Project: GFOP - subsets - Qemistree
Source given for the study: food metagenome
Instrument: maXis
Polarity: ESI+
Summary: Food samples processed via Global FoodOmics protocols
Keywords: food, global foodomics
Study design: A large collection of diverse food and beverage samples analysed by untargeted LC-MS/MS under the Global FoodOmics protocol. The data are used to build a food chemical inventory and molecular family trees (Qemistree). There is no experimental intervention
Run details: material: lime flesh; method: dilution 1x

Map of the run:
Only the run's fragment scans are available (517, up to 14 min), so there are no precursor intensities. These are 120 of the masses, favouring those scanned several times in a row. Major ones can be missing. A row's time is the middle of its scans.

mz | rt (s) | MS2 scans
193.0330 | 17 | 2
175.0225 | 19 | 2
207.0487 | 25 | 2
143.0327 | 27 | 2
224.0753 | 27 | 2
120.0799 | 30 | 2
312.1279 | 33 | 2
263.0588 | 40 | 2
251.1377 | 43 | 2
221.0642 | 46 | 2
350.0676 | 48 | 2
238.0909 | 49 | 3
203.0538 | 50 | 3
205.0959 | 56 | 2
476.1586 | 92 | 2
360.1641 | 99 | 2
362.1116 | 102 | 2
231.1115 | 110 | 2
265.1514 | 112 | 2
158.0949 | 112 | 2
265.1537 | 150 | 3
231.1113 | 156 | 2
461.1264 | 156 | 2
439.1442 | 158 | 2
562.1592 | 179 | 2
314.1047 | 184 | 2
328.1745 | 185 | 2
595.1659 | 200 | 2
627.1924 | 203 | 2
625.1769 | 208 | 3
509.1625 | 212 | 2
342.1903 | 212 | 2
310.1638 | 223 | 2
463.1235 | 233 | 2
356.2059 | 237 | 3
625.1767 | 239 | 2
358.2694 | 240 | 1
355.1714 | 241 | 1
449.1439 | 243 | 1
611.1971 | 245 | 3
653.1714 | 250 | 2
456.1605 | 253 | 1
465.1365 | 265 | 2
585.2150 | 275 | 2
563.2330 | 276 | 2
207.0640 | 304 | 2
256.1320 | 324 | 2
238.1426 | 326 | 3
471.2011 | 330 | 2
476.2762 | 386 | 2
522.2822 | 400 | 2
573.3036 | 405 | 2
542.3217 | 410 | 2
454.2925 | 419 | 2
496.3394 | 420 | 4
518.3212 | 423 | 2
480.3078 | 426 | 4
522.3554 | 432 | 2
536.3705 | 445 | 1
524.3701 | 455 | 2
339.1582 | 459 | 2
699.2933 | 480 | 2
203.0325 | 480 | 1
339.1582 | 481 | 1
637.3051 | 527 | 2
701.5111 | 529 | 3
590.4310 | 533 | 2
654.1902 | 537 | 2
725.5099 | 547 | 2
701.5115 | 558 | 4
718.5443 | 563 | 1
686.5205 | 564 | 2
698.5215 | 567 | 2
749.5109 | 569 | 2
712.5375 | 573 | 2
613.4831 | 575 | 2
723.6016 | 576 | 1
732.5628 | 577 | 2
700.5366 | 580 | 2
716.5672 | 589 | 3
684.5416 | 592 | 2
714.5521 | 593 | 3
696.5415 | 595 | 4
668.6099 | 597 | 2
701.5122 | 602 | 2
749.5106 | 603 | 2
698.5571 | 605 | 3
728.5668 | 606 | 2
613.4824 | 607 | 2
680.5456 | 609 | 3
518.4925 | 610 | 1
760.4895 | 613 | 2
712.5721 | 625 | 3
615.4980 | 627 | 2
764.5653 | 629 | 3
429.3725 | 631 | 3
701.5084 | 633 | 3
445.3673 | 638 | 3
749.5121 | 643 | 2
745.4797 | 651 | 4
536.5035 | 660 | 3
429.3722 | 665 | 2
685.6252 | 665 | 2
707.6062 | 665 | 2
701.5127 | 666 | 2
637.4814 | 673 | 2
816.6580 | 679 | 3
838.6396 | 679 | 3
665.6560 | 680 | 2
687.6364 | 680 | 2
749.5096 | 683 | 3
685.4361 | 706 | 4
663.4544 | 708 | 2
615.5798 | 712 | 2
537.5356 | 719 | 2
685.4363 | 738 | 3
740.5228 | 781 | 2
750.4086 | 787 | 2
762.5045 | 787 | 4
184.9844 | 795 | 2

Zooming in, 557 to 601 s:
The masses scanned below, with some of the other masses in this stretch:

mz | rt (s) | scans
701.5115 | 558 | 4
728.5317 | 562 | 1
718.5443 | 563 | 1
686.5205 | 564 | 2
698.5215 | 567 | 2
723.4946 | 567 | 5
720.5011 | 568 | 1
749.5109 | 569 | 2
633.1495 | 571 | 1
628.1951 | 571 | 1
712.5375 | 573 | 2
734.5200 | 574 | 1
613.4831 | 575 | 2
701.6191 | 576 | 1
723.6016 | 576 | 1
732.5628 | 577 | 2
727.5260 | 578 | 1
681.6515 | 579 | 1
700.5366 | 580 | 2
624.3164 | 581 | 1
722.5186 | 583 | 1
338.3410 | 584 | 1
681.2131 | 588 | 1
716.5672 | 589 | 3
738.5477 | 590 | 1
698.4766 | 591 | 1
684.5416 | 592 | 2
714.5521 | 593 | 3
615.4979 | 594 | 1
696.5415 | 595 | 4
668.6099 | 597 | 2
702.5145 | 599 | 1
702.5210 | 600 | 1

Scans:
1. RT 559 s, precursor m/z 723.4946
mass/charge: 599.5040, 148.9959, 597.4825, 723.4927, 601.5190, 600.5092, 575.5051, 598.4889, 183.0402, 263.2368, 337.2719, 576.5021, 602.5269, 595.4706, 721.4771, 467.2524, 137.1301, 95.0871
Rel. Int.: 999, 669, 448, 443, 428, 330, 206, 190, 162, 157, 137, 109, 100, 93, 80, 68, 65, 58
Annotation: Tentative composition C39H73NaO8P+. Another ion of the same compound would help confirm this.

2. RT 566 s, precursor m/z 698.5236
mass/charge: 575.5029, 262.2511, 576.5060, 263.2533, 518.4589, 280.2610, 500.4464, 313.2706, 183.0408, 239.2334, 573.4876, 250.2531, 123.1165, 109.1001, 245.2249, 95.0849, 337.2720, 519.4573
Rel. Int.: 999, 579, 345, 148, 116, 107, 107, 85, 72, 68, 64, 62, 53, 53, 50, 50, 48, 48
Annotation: Precursor loses C6H12O6 to 518.4589. By mass alone: 123.1165 C9H15+, 95.0849 C7H11+. No formula scored well. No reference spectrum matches.

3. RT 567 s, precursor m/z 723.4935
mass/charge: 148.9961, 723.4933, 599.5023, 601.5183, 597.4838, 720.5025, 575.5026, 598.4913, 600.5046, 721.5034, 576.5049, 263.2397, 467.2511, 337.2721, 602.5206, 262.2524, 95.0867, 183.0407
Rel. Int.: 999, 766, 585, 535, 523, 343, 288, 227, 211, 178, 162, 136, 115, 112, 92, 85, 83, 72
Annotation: Likely formula C39H73O8P ([M+Na]+, ion C39H73NaO8P+).
Candidates for C39H73O8P [M+Na]+, with the chance of each: 1-palmitoyl-2-linoleoyl-glycero-3-phosphoethanol, CCCCCC=CCC=CCCCCCCCC(=O)OC(COC(=O)CCCCCCCCCCCCCCC)COP(=O)(O)OCC 0.19; CCCCCC=CCC=CCCCCCCCC(=O)OCC(COP(=O)(O)OCC)OC(=O)CCCCCCCCCCCCCCC 0.11; CCCCCC=CCC=CCCCCCCCC(=O)OC(COC(=O)C(C)CCCCCCCCCCCCC)COP(=O)(O)OCC 0.04; CCCCCC=CCC=CCCCCCCCCCC(=O)OC(COC(=O)CCCCCCCCCCCCC)COP(=O)(O)OCC 0.03; CCCCC=CCC=CCCCCCCCC(=O)OC(COC(=O)CCCCCCCCCCCCCCCC)COP(=O)(O)OCC 0.03; other 0.60
Peak formulas, by exact mass: 148.9961 = C2H7NaO4P+; 467.2511 = C23H41NaO6P+; 575.5026 = C37H67O4+ (C2H6NaO4P lost); 599.5023 = C37H68NaO4+ (C2H5O4P lost); 601.5183 = C37H70NaO4+ (C2H3O4P lost); 723.4933 = C39H73NaO8P+ (precursor)

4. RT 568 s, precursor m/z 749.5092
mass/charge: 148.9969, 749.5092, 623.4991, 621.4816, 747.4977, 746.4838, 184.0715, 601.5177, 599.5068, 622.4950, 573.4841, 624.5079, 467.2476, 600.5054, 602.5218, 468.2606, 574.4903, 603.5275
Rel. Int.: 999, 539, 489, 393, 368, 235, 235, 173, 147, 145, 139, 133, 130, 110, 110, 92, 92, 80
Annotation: Likely CCCCCC=CCC=CCCCCCCCC(=O)OC(COC(=O)CCCCCCCC=CCCCCCCCC)COP(=O)(O)OCC or a close isomer (C41H75O8P, [M+Na]+).
Candidates for C41H75O8P [M+Na]+, with the chance of each: CCCCCC=CCC=CCCCCCCCC(=O)OC(COC(=O)CCCCCCCC=CCCCCCCCC)COP(=O)(O)OCC 0.27; CCCCCC=CCC=CCCCCCCCCCC(=O)OC(COC(=O)CCCCCCCC=CCCCCCC)COP(=O)(O)OCC 0.09; other 0.64
Peak formulas, by exact mass: 148.9969 = C2H7NaO4P+; 467.2476 = C23H41NaO6P+; 749.5092 = C41H75NaO8P+ (precursor)

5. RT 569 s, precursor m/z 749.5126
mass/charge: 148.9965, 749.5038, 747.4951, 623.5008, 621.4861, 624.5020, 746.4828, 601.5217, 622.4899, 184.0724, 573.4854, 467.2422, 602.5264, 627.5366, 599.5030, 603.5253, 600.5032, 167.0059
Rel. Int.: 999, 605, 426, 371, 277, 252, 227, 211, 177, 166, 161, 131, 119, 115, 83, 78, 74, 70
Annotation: Likely formula C41H75O8P ([M+Na]+, ion C41H75NaO8P+).
Peak formulas, by exact mass: 148.9965 = C2H7NaO4P+; 167.0059 = C2H9NaO5P+; 599.5030 = C39H67O4+; 749.5038 = C41H75NaO8P+ (precursor)

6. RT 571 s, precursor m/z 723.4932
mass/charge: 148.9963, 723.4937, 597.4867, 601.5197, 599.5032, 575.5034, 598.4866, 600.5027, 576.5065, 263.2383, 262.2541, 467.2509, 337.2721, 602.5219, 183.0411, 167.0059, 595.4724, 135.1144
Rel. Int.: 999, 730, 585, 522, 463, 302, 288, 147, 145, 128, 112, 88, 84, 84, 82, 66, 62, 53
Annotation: Tentatively 1-palmitoyl-2-linoleoyl-glycero-3-phosphoethanol, CCCCCC=CCC=CCCCCCCCC(=O)OC(COC(=O)CCCCCCCCCCCCCCC)COP(=O)(O)OCC or a related isomer (C39H73O8P, [M+Na]+). Another ion of the same compound would help confirm this.
Peak formulas, by exact mass: 148.9963 = C2H7NaO4P+; 167.0059 = C2H9NaO5P+; 467.2509 = C23H41NaO6P+; 575.5034 = C37H67O4+ (C2H6NaO4P lost); 723.4937 = C39H73NaO8P+ (precursor)

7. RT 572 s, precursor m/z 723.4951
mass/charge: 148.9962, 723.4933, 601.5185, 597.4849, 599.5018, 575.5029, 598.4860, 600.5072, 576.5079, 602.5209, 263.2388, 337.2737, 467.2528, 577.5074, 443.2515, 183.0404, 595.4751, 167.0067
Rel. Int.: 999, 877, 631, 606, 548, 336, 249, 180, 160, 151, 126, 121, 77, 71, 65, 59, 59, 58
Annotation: Tentatively 1-palmitoyl-2-linoleoyl-glycero-3-phosphoethanol, CCCCCC=CCC=CCCCCCCCC(=O)OC(COC(=O)CCCCCCCCCCCCCCC)COP(=O)(O)OCC or a related isomer (C39H73O8P, [M+Na]+). Another ion of the same compound would help confirm this.
Peak formulas, by exact mass: 148.9962 = C2H7NaO4P+; 167.0067 = C2H9NaO5P+; 337.2737 = C21H37O3+; 467.2528 = C23H41NaO6P+; 575.5029 = C37H67O4+ (C2H6NaO4P lost); 595.4751 = C34H69NaO4P+ (C5H4O4 lost); 599.5018 = C37H68NaO4+ (C2H5O4P lost); 723.4933 = C39H73NaO8P+ (precursor)

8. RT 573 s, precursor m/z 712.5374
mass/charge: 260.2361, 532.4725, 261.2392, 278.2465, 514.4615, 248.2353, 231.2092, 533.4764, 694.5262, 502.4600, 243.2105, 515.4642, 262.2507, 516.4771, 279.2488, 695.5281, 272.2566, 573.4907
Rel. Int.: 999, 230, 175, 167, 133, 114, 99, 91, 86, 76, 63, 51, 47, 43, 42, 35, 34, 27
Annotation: Tentatively the lipid HexCer 34:3;O3 (C40H73NO9, [M+H]+).
Peak formulas, by exact mass: 231.2092 = C17H27+; 243.2105 = C18H27+; 248.2353 = C17H30N+; 260.2361 = C18H30N+; 262.2507 = C18H32N+; 278.2465 = C18H32NO+; 502.4600 = C33H60NO2+; 514.4615 = C34H60NO2+ (C6H14O7 lost); 516.4771 = C34H62NO2+ (C6H12O7 lost); 532.4725 = C34H62NO3+ (C6H12O6 lost); 694.5262 = C40H72NO8+ (H2O lost)

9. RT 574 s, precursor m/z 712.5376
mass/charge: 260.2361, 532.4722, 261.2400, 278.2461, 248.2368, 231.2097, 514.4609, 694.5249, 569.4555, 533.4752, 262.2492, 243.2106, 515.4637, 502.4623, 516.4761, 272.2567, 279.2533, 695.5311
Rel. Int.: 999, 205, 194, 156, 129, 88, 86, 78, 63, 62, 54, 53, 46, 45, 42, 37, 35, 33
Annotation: Tentatively the lipid HexCer 34:3;O3 (C40H73NO9, [M+H]+).
Peak formulas, by exact mass: 231.2097 = C17H27+; 243.2106 = C18H27+; 248.2368 = C17H30N+; 260.2361 = C18H30N+; 262.2492 = C18H32N+; 278.2461 = C18H32NO+; 502.4623 = C33H60NO2+; 514.4609 = C34H60NO2+ (C6H14O7 lost); 515.4637 = C31H63O5+ (C9H11NO4 lost); 516.4761 = C34H62NO2+ (C6H12O7 lost); 532.4722 = C34H62NO3+ (C6H12O6 lost); 569.4555 = C37H61O4+; 694.5249 = C40H72NO8+ (H2O lost)

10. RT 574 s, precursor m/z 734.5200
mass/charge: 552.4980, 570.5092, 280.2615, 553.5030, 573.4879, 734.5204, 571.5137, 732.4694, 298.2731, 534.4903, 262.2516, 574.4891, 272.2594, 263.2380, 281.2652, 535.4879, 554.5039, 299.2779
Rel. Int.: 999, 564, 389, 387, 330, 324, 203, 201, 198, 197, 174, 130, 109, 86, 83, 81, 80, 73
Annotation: Comes out with scan 8, and together they fit one molecule, C40H73NO9, as [M+H]+ there and [M+Na]+ here. Tentatively the lipid HexCer 34:3;O3 (C40H73NO9, [M+Na]+). Another ion of the same compound would help confirm this.
Peak formulas, by exact mass: 262.2516 = C18H32N+; 298.2731 = C18H36NO2+; 535.4879 = C38H63O+; 552.4980 = C34H66NO4+ (C6H7NaO5 lost); 570.5092 = C34H68NO5+ (C6H5NaO4 lost); 573.4879 = C37H65O4+ (C3H8NNaO5 lost); 734.5204 = C40H73NNaO9+ (precursor)

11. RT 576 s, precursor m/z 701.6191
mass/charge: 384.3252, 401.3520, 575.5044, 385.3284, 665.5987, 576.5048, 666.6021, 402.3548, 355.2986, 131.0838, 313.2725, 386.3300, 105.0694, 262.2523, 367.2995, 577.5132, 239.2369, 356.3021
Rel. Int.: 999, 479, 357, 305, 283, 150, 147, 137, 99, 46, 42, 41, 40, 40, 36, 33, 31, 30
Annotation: Tentative composition C44H81N2O4+.
Candidates for C44H80N2O4 [M+H]+, with the chance of each: CCCCCCC(O)CCCCCCCCCCC(=O)NCc1cccc(CNC(=O)CCCCCCCCCCC(O)CCCCCC)c1 0.28; CCCCCCC(O)CCCCCCCCCCC(=O)NCc1ccc(CNC(=O)CCCCCCCCCCC(O)CCCCCC)cc1 0.17; CCCCCCCC(O)CCCCCCCCCC(=O)NCc1cccc(CNC(=O)CCCCCCCCCC(O)CCCCCCC)c1 0.03; other 0.52
Peak formulas, by exact mass: 105.0694 = C8H9+; 131.0838 = C10H11+; 313.2725 = C19H37O3+; 355.2986 = C25H39O+; 384.3252 = C26H42NO+; 401.3520 = C26H45N2O+; 575.5044 = C37H67O4+ (C7H14N2 lost); 665.5987 = C44H77N2O2+ (2 H2O lost)

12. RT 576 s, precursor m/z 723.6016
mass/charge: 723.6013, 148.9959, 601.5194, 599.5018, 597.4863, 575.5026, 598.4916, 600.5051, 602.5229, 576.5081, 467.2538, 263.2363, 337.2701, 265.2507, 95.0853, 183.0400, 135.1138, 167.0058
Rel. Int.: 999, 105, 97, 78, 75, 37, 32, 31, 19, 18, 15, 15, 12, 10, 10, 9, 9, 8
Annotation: Tentative composition C44H80N2NaO4+. Another ion of the same compound would help confirm this.
Peak formulas, by exact mass: 95.0853 = C7H11+; 167.0058 = C4H4N2NaO4+; 263.2363 = C18H31O+; 575.5026 = C37H67O4+ (C7H13N2Na lost); 723.6013 = C44H80N2NaO4+ (precursor)

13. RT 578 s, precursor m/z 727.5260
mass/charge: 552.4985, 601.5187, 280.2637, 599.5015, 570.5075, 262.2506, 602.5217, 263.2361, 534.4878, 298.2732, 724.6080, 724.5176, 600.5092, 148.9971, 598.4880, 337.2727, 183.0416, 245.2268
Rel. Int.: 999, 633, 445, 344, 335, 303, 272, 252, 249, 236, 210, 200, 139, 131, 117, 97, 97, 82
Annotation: Tentatively CCCCCC=CCC=CCCCCCCCC(=O)OC(COC(=O)CCCCCCCC=CCCCCCCCC)COP(=O)(O)OCC or a related isomer (C41H75O8P, [M+H]+). This scan alone may not settle the call.
Peak formulas, by exact mass: 245.2268 = C18H29+; 263.2361 = C18H31O+; 337.2727 = C21H37O3+; 599.5015 = C39H67O4+; 601.5187 = C39H69O4+ (C2H7O4P lost)

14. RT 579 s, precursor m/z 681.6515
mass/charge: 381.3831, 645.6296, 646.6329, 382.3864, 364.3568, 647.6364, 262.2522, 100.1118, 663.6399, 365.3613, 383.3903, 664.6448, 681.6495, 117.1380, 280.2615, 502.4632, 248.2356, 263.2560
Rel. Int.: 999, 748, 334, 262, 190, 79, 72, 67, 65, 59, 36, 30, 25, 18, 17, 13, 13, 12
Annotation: Tentatively CCCCCCC(O)CCCCCCCCCCC(=O)NCCCCCCNC(=O)CCCCCCCCCCC(O)CCCCCC or a related isomer (C42H84N2O4, [M+H]+).
Peak formulas, by exact mass: 100.1118 = C6H14N+; 262.2522 = C18H32N+; 364.3568 = C24H46NO+; 381.3831 = C24H49N2O+; 645.6296 = C42H81N2O2+ (2 H2O lost); 663.6399 = C42H83N2O3+ (H2O lost); 681.6495 = C42H85N2O4+ (precursor)

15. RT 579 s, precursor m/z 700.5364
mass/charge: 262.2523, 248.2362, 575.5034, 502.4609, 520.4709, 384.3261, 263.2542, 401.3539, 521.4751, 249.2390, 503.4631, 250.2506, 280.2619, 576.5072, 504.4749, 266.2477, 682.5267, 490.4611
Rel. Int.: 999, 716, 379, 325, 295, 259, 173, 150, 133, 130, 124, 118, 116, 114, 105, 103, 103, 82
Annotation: Lipid HexCer 33:2;O3 (C39H73NO9, [M+H]+); chains and positions are not fixed.
Peak formulas, by exact mass: 248.2362 = C17H30N+; 250.2506 = C17H32N+; 262.2523 = C18H32N+; 266.2477 = C17H32NO+; 280.2619 = C18H34NO+; 384.3261 = C26H42NO+; 490.4611 = C32H60NO2+; 502.4609 = C33H60NO2+ (C6H14O7 lost); 504.4749 = C33H62NO2+ (C6H12O7 lost); 520.4709 = C33H62NO3+ (C6H12O6 lost); 575.5034 = C37H67O4+ (C2H7NO5 lost); 682.5267 = C39H72NO8+ (H2O lost)

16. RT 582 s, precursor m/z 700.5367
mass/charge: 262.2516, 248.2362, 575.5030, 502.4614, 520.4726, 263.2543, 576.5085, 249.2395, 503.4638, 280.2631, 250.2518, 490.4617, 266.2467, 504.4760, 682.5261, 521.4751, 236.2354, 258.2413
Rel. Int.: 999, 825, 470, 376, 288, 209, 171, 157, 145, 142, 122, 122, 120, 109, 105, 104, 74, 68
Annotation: Probably HexCer 33:2;O3, C39H73NO9, as [M+H]+.
Peak formulas, by exact mass: 236.2354 = C16H30N+; 248.2362 = C17H30N+; 250.2518 = C17H32N+; 258.2413 = C15H32NO2+; 262.2516 = C18H32N+; 266.2467 = C17H32NO+; 280.2631 = C18H34NO+; 490.4617 = C32H60NO2+; 502.4614 = C33H60NO2+ (C6H14O7 lost); 504.4760 = C33H62NO2+ (C6H12O7 lost); 520.4726 = C33H62NO3+ (C6H12O6 lost); 575.5030 = C37H67O4+ (C2H7NO5 lost); 682.5261 = C39H72NO8+ (H2O lost)

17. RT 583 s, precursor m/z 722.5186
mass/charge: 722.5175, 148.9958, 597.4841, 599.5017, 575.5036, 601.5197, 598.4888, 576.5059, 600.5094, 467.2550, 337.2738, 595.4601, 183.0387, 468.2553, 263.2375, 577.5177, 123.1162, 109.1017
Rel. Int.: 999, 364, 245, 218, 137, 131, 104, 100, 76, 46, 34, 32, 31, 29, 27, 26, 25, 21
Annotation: Appears at about the same time as scan 15, and the two masses fit one molecule, C39H73NO9, as [M+H]+ there and [M+Na]+ here. Probably HexCer 33:2;O3, C39H73NO9, as [M+Na]+. Another ion of the same compound would help confirm this.
Peak formulas, by exact mass: 109.1017 = C8H13+; 123.1162 = C9H15+; 263.2375 = C18H31O+; 467.2550 = C23H40NaO8+; 468.2553 = C22H39NNaO8+; 575.5036 = C37H67O4+ (C2H6NNaO5 lost); 597.4841 = C37H66NaO4+ (C2H7NO5 lost); 599.5017 = C37H68NaO4+ (C2H5NO5 lost); 722.5175 = C39H73NNaO9+ (precursor)

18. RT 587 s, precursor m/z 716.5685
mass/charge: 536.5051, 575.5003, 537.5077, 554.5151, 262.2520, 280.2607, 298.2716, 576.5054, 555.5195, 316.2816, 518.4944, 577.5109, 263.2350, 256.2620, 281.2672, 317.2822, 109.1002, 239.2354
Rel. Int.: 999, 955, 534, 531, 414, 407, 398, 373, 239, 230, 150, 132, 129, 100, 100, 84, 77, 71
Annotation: Tentatively the lipid HexCer 34:1;O3 (C40H77NO9, [M+H]+).
Peak formulas, by exact mass: 109.1002 = C8H13+; 239.2354 = C16H31O+; 256.2620 = C16H34NO+; 262.2520 = C18H32N+; 263.2350 = C18H31O+; 280.2607 = C18H34NO+; 298.2716 = C18H36NO2+; 316.2816 = C18H38NO3+; 518.4944 = C34H64NO2+ (C6H14O7 lost); 536.5051 = C34H66NO3+ (C6H12O6 lost); 554.5151 = C34H68NO4+ (C6H10O5 lost); 575.5003 = C37H67O4+

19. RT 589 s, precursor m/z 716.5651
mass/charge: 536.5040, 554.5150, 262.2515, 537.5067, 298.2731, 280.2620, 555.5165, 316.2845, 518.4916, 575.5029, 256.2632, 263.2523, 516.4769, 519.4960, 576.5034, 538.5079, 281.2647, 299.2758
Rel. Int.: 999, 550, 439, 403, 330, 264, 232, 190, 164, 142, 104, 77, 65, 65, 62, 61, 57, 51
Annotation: Likely formula C40H77NO9 ([M+H]+, ion C40H78NO9+). Likely class: Fatty Acyls.
Peak formulas, by exact mass: 256.2632 = C16H34NO+; 262.2515 = C18H32N+; 280.2620 = C18H34NO+; 298.2731 = C18H36NO2+; 316.2845 = C18H38NO3+; 518.4916 = C34H64NO2+ (C6H14O7 lost); 536.5040 = C34H66NO3+ (C6H12O6 lost); 554.5150 = C34H68NO4+ (C6H10O5 lost); 575.5029 = C37H67O4+

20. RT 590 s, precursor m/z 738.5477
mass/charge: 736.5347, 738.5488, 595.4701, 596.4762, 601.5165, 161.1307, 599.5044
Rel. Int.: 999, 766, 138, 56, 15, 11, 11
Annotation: Comes out with scan 18, and together they fit one molecule, C40H77NO9, as [M+H]+ there and [M+Na]+ here. Without that clue: Formula candidates: C42H76NO9+, score 0.22. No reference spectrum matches.

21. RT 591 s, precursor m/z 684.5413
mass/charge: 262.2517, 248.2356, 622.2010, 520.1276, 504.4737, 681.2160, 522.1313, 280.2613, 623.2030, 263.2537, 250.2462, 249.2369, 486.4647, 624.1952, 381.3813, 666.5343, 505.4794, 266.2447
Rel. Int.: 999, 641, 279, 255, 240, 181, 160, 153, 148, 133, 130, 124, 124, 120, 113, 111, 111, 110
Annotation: Tentatively the lipid HexCer 33:2;O2 (C39H73NO8, [M+H]+).
Peak formulas, by exact mass: 248.2356 = C17H30N+; 262.2517 = C18H32N+; 266.2447 = C17H32NO+; 280.2613 = C18H34NO+; 486.4647 = C33H60NO+ (C6H14O7 lost); 504.4737 = C33H62NO2+ (C6H12O6 lost)

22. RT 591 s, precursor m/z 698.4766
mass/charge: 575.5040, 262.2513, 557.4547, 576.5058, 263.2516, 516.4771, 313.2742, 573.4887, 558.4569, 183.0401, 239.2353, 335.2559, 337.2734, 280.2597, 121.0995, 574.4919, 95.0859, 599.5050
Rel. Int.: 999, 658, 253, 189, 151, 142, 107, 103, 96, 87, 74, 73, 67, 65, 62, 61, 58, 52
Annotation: Tentative composition C38H69NO8P+.
Peak formulas, by exact mass: 95.0859 = C7H11+; 121.0995 = C9H13+; 183.0401 = C5H12O5P+; 239.2353 = C16H31O+; 262.2513 = C18H32N+; 280.2597 = C18H34NO+; 335.2559 = C21H35O3+; 337.2734 = C21H37O3+; 516.4771 = C34H62NO2+ (C4H7O6P lost); 557.4547 = C36H61O4+ (C2H8NO4P lost); 573.4887 = C37H65O4+ (CH4NO4P lost); 575.5040 = C37H67O4+ (CH2NO4P lost)

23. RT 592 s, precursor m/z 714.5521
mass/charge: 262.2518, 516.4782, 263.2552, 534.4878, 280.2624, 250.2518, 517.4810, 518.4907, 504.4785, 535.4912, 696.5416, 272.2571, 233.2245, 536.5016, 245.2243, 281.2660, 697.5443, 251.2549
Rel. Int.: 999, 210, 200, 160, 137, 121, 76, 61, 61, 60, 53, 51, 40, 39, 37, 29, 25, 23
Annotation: Tentatively the lipid HexCer 34:2;O3 (C40H75NO9, [M+H]+).
Peak formulas, by exact mass: 233.2245 = C17H29+; 250.2518 = C17H32N+; 262.2518 = C18H32N+; 272.2571 = C16H34NO2+; 280.2624 = C18H34NO+; 504.4785 = C33H62NO2+; 516.4782 = C34H62NO2+ (C6H14O7 lost); 518.4907 = C34H64NO2+ (C6H12O7 lost); 534.4878 = C34H64NO3+ (C6H12O6 lost); 696.5416 = C40H74NO8+ (H2O lost)

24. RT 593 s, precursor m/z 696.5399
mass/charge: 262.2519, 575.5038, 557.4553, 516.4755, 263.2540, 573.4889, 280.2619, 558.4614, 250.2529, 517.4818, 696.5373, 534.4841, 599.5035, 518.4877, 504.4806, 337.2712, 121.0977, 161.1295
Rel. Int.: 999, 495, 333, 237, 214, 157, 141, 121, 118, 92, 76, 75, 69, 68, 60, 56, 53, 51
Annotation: Appears at about the same time as scan 23, and the two masses fit one molecule, C40H75NO9, as [M+H]+ there and [M+H-H2O]+ here. Going by this scan only: Tentatively the lipid HexCer 34:3;O2 (C40H73NO8, [M+H]+).
Peak formulas, by exact mass: 250.2529 = C17H32N+; 262.2519 = C18H32N+; 280.2619 = C18H34NO+; 337.2712 = C21H37O3+; 516.4755 = C34H62NO2+ (C6H12O6 lost); 518.4877 = C34H64NO2+ (C6H10O6 lost); 534.4841 = C34H64NO3+ (C6H10O5 lost); 573.4889 = C37H65O4+ (C3H9NO4 lost); 575.5038 = C37H67O4+ (C3H7NO4 lost); 599.5035 = C39H67O4+; 696.5373 = C40H74NO8+ (precursor)

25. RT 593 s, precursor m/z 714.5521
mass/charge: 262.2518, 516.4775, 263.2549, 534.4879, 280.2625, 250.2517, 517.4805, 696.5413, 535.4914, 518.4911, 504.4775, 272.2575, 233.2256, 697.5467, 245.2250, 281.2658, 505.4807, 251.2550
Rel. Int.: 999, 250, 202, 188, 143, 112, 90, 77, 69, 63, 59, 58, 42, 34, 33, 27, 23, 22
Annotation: Tentatively the lipid HexCer 34:2;O3 (C40H75NO9, [M+H]+).
Peak formulas, by exact mass: 233.2256 = C17H29+; 250.2517 = C17H32N+; 262.2518 = C18H32N+; 272.2575 = C16H34NO2+; 280.2625 = C18H34NO+; 504.4775 = C33H62NO2+; 516.4775 = C34H62NO2+ (C6H14O7 lost); 518.4911 = C34H64NO2+ (C6H12O7 lost); 534.4879 = C34H64NO3+ (C6H12O6 lost); 696.5413 = C40H74NO8+ (H2O lost)

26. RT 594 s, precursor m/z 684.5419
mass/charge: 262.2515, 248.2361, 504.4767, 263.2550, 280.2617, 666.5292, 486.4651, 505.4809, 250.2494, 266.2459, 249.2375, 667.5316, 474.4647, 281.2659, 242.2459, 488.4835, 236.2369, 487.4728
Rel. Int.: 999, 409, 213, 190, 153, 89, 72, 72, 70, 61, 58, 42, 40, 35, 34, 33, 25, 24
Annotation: Tentatively the lipid HexCer 33:2;O2 (C39H73NO8, [M+H]+).
Peak formulas, by exact mass: 248.2361 = C17H30N+; 250.2494 = C17H32N+; 262.2515 = C18H32N+; 266.2459 = C17H32NO+; 280.2617 = C18H34NO+; 486.4651 = C33H60NO+ (C6H14O7 lost); 504.4767 = C33H62NO2+ (C6H12O6 lost); 666.5292 = C39H72NO7+ (H2O lost)

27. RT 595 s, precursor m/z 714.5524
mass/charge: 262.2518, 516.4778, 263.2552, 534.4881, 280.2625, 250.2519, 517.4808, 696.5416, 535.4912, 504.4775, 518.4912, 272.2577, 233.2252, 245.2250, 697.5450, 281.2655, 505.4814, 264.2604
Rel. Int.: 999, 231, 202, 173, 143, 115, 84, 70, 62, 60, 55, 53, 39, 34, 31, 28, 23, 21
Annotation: Tentatively the lipid HexCer 34:2;O3 (C40H75NO9, [M+H]+).
Peak formulas, by exact mass: 250.2519 = C17H32N+; 262.2518 = C18H32N+; 272.2577 = C16H34NO2+; 280.2625 = C18H34NO+; 504.4775 = C33H62NO2+; 516.4778 = C34H62NO2+ (C6H14O7 lost); 518.4912 = C34H64NO2+ (C6H12O7 lost); 534.4881 = C34H64NO3+ (C6H12O6 lost); 696.5416 = C40H74NO8+ (H2O lost)

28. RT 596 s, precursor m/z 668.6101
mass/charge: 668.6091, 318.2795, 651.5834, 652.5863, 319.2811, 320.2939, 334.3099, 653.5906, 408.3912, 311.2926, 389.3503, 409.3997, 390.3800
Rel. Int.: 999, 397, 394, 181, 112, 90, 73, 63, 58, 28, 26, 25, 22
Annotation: Precursor loses NH3 to 651.5834. Formula candidates: C43H78N3O2+, score 0.55. If C43H78N3O2+: peaks explained: 651.5834 C43H75N2O2+, 409.3997 C27H53O2+, 408.3912 C25H50N3O+, 390.3800 C25H48N3+, 389.3503 C25H45N2O+, 334.3099 C22H40NO+, 320.2939 C21H38NO+, 318.2795 C21H36NO+, 311.2926 C20H39O2+. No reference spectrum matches.

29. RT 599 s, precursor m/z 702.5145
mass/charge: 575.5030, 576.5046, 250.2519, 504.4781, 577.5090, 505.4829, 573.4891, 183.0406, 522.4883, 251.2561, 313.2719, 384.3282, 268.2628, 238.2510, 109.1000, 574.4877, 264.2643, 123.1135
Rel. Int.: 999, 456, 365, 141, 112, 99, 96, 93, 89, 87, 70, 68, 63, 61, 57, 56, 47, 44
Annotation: Tentative composition C39H74O8P+. The selected precursor is its M+1 isotope peak.

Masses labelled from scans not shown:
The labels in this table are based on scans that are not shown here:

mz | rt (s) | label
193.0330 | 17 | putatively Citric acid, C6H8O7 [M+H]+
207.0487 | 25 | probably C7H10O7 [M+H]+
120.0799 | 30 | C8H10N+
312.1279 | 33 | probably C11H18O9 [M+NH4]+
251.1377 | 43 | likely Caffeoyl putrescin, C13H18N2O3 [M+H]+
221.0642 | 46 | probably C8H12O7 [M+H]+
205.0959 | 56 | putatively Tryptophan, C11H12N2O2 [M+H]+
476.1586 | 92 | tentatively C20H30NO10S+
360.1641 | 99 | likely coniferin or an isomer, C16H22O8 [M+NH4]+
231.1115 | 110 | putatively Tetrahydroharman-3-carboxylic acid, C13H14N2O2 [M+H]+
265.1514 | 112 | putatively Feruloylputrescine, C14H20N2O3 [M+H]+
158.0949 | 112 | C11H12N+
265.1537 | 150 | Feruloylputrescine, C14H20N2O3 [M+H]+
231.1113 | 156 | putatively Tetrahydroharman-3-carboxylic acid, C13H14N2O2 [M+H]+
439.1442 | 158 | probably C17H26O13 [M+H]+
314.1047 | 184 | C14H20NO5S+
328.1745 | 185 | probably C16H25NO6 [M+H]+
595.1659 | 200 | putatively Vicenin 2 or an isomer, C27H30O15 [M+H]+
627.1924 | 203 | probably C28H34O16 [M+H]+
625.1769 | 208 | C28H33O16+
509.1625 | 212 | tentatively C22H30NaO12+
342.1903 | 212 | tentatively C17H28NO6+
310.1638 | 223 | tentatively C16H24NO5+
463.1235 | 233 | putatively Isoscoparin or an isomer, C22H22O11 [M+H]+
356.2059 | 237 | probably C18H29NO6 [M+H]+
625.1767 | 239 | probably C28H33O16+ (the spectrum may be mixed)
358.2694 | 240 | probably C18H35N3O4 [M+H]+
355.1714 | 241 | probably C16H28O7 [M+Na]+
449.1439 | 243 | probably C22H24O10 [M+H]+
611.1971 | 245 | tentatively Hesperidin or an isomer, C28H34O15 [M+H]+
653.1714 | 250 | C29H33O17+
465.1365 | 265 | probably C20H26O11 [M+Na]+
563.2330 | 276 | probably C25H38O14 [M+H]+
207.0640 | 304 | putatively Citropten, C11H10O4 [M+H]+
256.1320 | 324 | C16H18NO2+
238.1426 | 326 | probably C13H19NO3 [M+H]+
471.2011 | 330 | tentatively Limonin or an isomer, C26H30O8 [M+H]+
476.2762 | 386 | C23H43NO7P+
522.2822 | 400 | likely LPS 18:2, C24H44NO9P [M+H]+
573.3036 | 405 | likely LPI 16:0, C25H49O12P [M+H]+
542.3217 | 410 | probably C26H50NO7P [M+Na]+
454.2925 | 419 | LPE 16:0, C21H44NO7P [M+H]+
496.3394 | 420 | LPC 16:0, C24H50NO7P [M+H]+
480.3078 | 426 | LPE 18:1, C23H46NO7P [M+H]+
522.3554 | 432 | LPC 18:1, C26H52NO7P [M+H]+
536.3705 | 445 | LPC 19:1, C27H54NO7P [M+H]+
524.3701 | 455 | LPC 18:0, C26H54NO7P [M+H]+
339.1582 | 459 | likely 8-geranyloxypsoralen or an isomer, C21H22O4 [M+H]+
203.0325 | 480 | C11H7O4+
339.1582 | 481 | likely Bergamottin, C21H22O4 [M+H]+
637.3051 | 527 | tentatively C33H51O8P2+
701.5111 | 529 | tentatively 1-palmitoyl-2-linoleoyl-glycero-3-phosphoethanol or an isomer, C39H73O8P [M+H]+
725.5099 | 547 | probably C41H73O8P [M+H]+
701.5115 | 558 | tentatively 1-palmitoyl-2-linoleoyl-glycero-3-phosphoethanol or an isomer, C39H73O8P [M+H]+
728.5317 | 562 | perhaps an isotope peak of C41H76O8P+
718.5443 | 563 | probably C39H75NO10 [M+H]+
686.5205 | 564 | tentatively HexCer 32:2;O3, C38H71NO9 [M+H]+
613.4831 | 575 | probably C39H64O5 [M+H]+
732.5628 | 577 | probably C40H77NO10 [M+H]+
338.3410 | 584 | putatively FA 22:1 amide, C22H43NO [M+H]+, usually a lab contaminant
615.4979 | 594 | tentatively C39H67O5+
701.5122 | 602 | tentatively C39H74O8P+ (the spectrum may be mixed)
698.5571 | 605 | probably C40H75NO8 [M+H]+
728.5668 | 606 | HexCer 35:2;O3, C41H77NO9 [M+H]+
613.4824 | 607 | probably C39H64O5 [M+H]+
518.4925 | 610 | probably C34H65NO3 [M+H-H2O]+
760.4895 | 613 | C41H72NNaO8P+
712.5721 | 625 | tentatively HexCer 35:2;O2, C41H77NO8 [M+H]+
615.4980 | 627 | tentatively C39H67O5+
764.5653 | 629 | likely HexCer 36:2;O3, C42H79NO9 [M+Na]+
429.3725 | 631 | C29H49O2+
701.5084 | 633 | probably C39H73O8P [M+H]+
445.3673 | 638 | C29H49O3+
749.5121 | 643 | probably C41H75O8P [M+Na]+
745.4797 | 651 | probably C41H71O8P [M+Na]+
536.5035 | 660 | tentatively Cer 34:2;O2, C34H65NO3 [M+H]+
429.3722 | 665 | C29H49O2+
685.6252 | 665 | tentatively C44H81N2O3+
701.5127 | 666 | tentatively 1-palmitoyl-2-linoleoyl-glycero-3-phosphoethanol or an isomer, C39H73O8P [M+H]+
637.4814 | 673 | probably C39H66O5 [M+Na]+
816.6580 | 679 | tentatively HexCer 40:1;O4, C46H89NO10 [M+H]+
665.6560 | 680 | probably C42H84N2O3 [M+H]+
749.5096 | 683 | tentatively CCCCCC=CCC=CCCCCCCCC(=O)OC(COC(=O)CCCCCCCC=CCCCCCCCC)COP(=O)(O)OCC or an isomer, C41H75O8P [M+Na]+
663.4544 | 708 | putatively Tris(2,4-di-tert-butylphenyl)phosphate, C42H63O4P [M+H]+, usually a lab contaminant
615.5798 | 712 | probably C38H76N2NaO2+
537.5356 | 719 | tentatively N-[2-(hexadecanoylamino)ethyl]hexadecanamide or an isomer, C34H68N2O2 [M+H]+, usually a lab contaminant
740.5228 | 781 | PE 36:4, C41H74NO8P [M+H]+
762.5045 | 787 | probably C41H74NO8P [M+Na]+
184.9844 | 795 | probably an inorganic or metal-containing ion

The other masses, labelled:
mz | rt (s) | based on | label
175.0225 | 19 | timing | probably [M+H-H2O]+ of the molecule that gives 193.0330 (putatively Citric acid)
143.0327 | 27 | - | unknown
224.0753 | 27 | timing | probably [M+NH4]+ of the molecule that gives 207.0487 (C7H10O7)
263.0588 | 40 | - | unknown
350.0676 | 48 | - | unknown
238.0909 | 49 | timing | probably [M+NH4]+ of the molecule that gives 221.0642 (C8H12O7)
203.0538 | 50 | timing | probably [M+H-H2O]+ of the molecule that gives 221.0642 (C8H12O7)
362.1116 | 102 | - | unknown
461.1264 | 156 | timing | probably [M+Na]+ of the molecule that gives 439.1442 (C17H26O13)
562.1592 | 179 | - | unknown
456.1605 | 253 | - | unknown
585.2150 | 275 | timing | probably [M+Na]+ of the molecule that gives 563.2330 (C25H38O14)
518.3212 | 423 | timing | probably [M+Na]+ of the molecule that gives 496.3394 (LPC 16:0)
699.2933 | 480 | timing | probably [2M+Na]+ of the molecule that gives 339.1582 (likely Bergamottin)
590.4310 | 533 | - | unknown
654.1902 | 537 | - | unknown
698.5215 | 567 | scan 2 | unknown
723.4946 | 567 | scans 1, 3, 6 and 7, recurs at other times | tentatively 1-palmitoyl-2-linoleoyl-glycero-3-phosphoethanol or an isomer, C39H73O8P [M+Na]+ (perhaps background, or a peak's tail)
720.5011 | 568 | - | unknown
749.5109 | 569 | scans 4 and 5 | likely CCCCCC=CCC=CCCCCCCCC(=O)OC(COC(=O)CCCCCCCC=CCCCCCCCC)COP(=O)(O)OCC or an isomer, C41H75O8P [M+Na]+
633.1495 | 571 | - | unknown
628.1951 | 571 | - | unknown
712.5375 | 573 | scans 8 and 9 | tentatively HexCer 34:3;O3, C40H73NO9 [M+H]+
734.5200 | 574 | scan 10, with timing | probably [M+Na]+ of the molecule that gives 712.5375 (tentatively HexCer 34:3;O3)
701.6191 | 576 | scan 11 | tentatively C44H81N2O4+
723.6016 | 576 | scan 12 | tentatively C44H80N2NaO4+
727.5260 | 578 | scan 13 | tentatively CCCCCC=CCC=CCCCCCCCC(=O)OC(COC(=O)CCCCCCCC=CCCCCCCCC)COP(=O)(O)OCC or an isomer, C41H75O8P [M+H]+
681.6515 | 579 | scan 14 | tentatively CCCCCCC(O)CCCCCCCCCCC(=O)NCCCCCCNC(=O)CCCCCCCCCCC(O)CCCCCC or an isomer, C42H84N2O4 [M+H]+, usually a lab contaminant
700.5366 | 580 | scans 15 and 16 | HexCer 33:2;O3, C39H73NO9 [M+H]+
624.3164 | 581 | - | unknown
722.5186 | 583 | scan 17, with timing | probably [M+Na]+ of the molecule that gives 700.5366 (HexCer 33:2;O3)
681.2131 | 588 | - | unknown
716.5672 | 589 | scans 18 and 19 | tentatively HexCer 34:1;O3, C40H77NO9 [M+H]+
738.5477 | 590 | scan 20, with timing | probably [M+Na]+ of the molecule that gives 716.5672 (tentatively HexCer 34:1;O3)
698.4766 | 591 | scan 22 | tentatively C38H69NO8P+
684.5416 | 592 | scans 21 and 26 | tentatively HexCer 33:2;O2, C39H73NO8 [M+H]+
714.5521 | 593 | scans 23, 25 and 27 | tentatively HexCer 34:2;O3, C40H75NO9 [M+H]+
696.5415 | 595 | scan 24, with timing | tentatively HexCer 34:3;O2, C40H73NO8 [M+H]+, though it may just be [M+H-H2O]+ of the molecule that gives 714.5521 (tentatively HexCer 34:2;O3)
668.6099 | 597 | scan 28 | unknown
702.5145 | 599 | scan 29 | perhaps an isotope peak of C39H74O8P+
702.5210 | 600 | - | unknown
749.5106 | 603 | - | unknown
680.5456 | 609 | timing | probably [M+H-H2O]+ of the molecule that gives 698.5571 (C40H75NO8)
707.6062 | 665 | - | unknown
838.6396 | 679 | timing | probably [M+Na]+ of the molecule that gives 816.6580 (tentatively HexCer 40:1;O4)
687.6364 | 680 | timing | probably [M+Na]+ of the molecule that gives 665.6560 (C42H84N2O3)
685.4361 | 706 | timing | probably [M+Na]+ of the molecule that gives 663.4544 (putatively Tris(2,4-di-tert-butylphenyl)phosphate), usually a lab contaminant
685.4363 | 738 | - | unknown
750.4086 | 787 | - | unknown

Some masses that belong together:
- At 17 s, 2 masses probably come from one molecule, putatively Citric acid (C6H8O7): 193.0330 [M+H]+ and 175.0225 [M+H-H2O]+.
- At 25 s, 2 masses probably come from one molecule, C7H10O7: 207.0487 [M+H]+ and 224.0753 [M+NH4]+.
- At 46 s, 3 masses probably come from one molecule, C8H12O7: 221.0642 [M+H]+, 238.0909 [M+NH4]+ and 203.0538 [M+H-H2O]+.
- At 158 s, 2 masses probably come from one molecule, C17H26O13: 439.1442 [M+H]+ and 461.1264 [M+Na]+.
- At 276 s, 2 masses probably come from one molecule, C25H38O14: 563.2330 [M+H]+ and 585.2150 [M+Na]+.
- At 420 s, 2 masses probably come from one molecule, LPC 16:0 (C24H50NO7P): 496.3394 [M+H]+ and 518.3212 [M+Na]+.
- At 481 s, 2 masses probably come from one molecule, likely Bergamottin (C21H22O4): 339.1582 [M+H]+ and 699.2933 [2M+Na]+.
- At 573 s, 2 masses probably come from one molecule, tentatively HexCer 34:3;O3 (C40H73NO9): 712.5375 [M+H]+ and 734.5200 [M+Na]+.
- At 580 s, 2 masses probably come from one molecule, HexCer 33:2;O3 (C39H73NO9): 700.5366 [M+H]+ and 722.5186 [M+Na]+.
- At 589 s, 2 masses probably come from one molecule, tentatively HexCer 34:1;O3 (C40H77NO9): 716.5672 [M+H]+ and 738.5477 [M+Na]+.
- At 605 s, 2 masses probably come from one molecule, C40H75NO8: 698.5571 [M+H]+ and 680.5456 [M+H-H2O]+.
- At 679 s, 2 masses probably come from one molecule, tentatively HexCer 40:1;O4 (C46H89NO10): 816.6580 [M+H]+ and 838.6396 [M+Na]+.
- At 680 s, 2 masses probably come from one molecule, C42H84N2O3: 665.6560 [M+H]+ and 687.6364 [M+Na]+.
- At 708 s, 2 masses probably come from one molecule, putatively Tris(2,4-di-tert-butylphenyl)phosphate (C42H63O4P), usually a lab contaminant: 663.4544 [M+H]+ and 685.4361 [M+Na]+.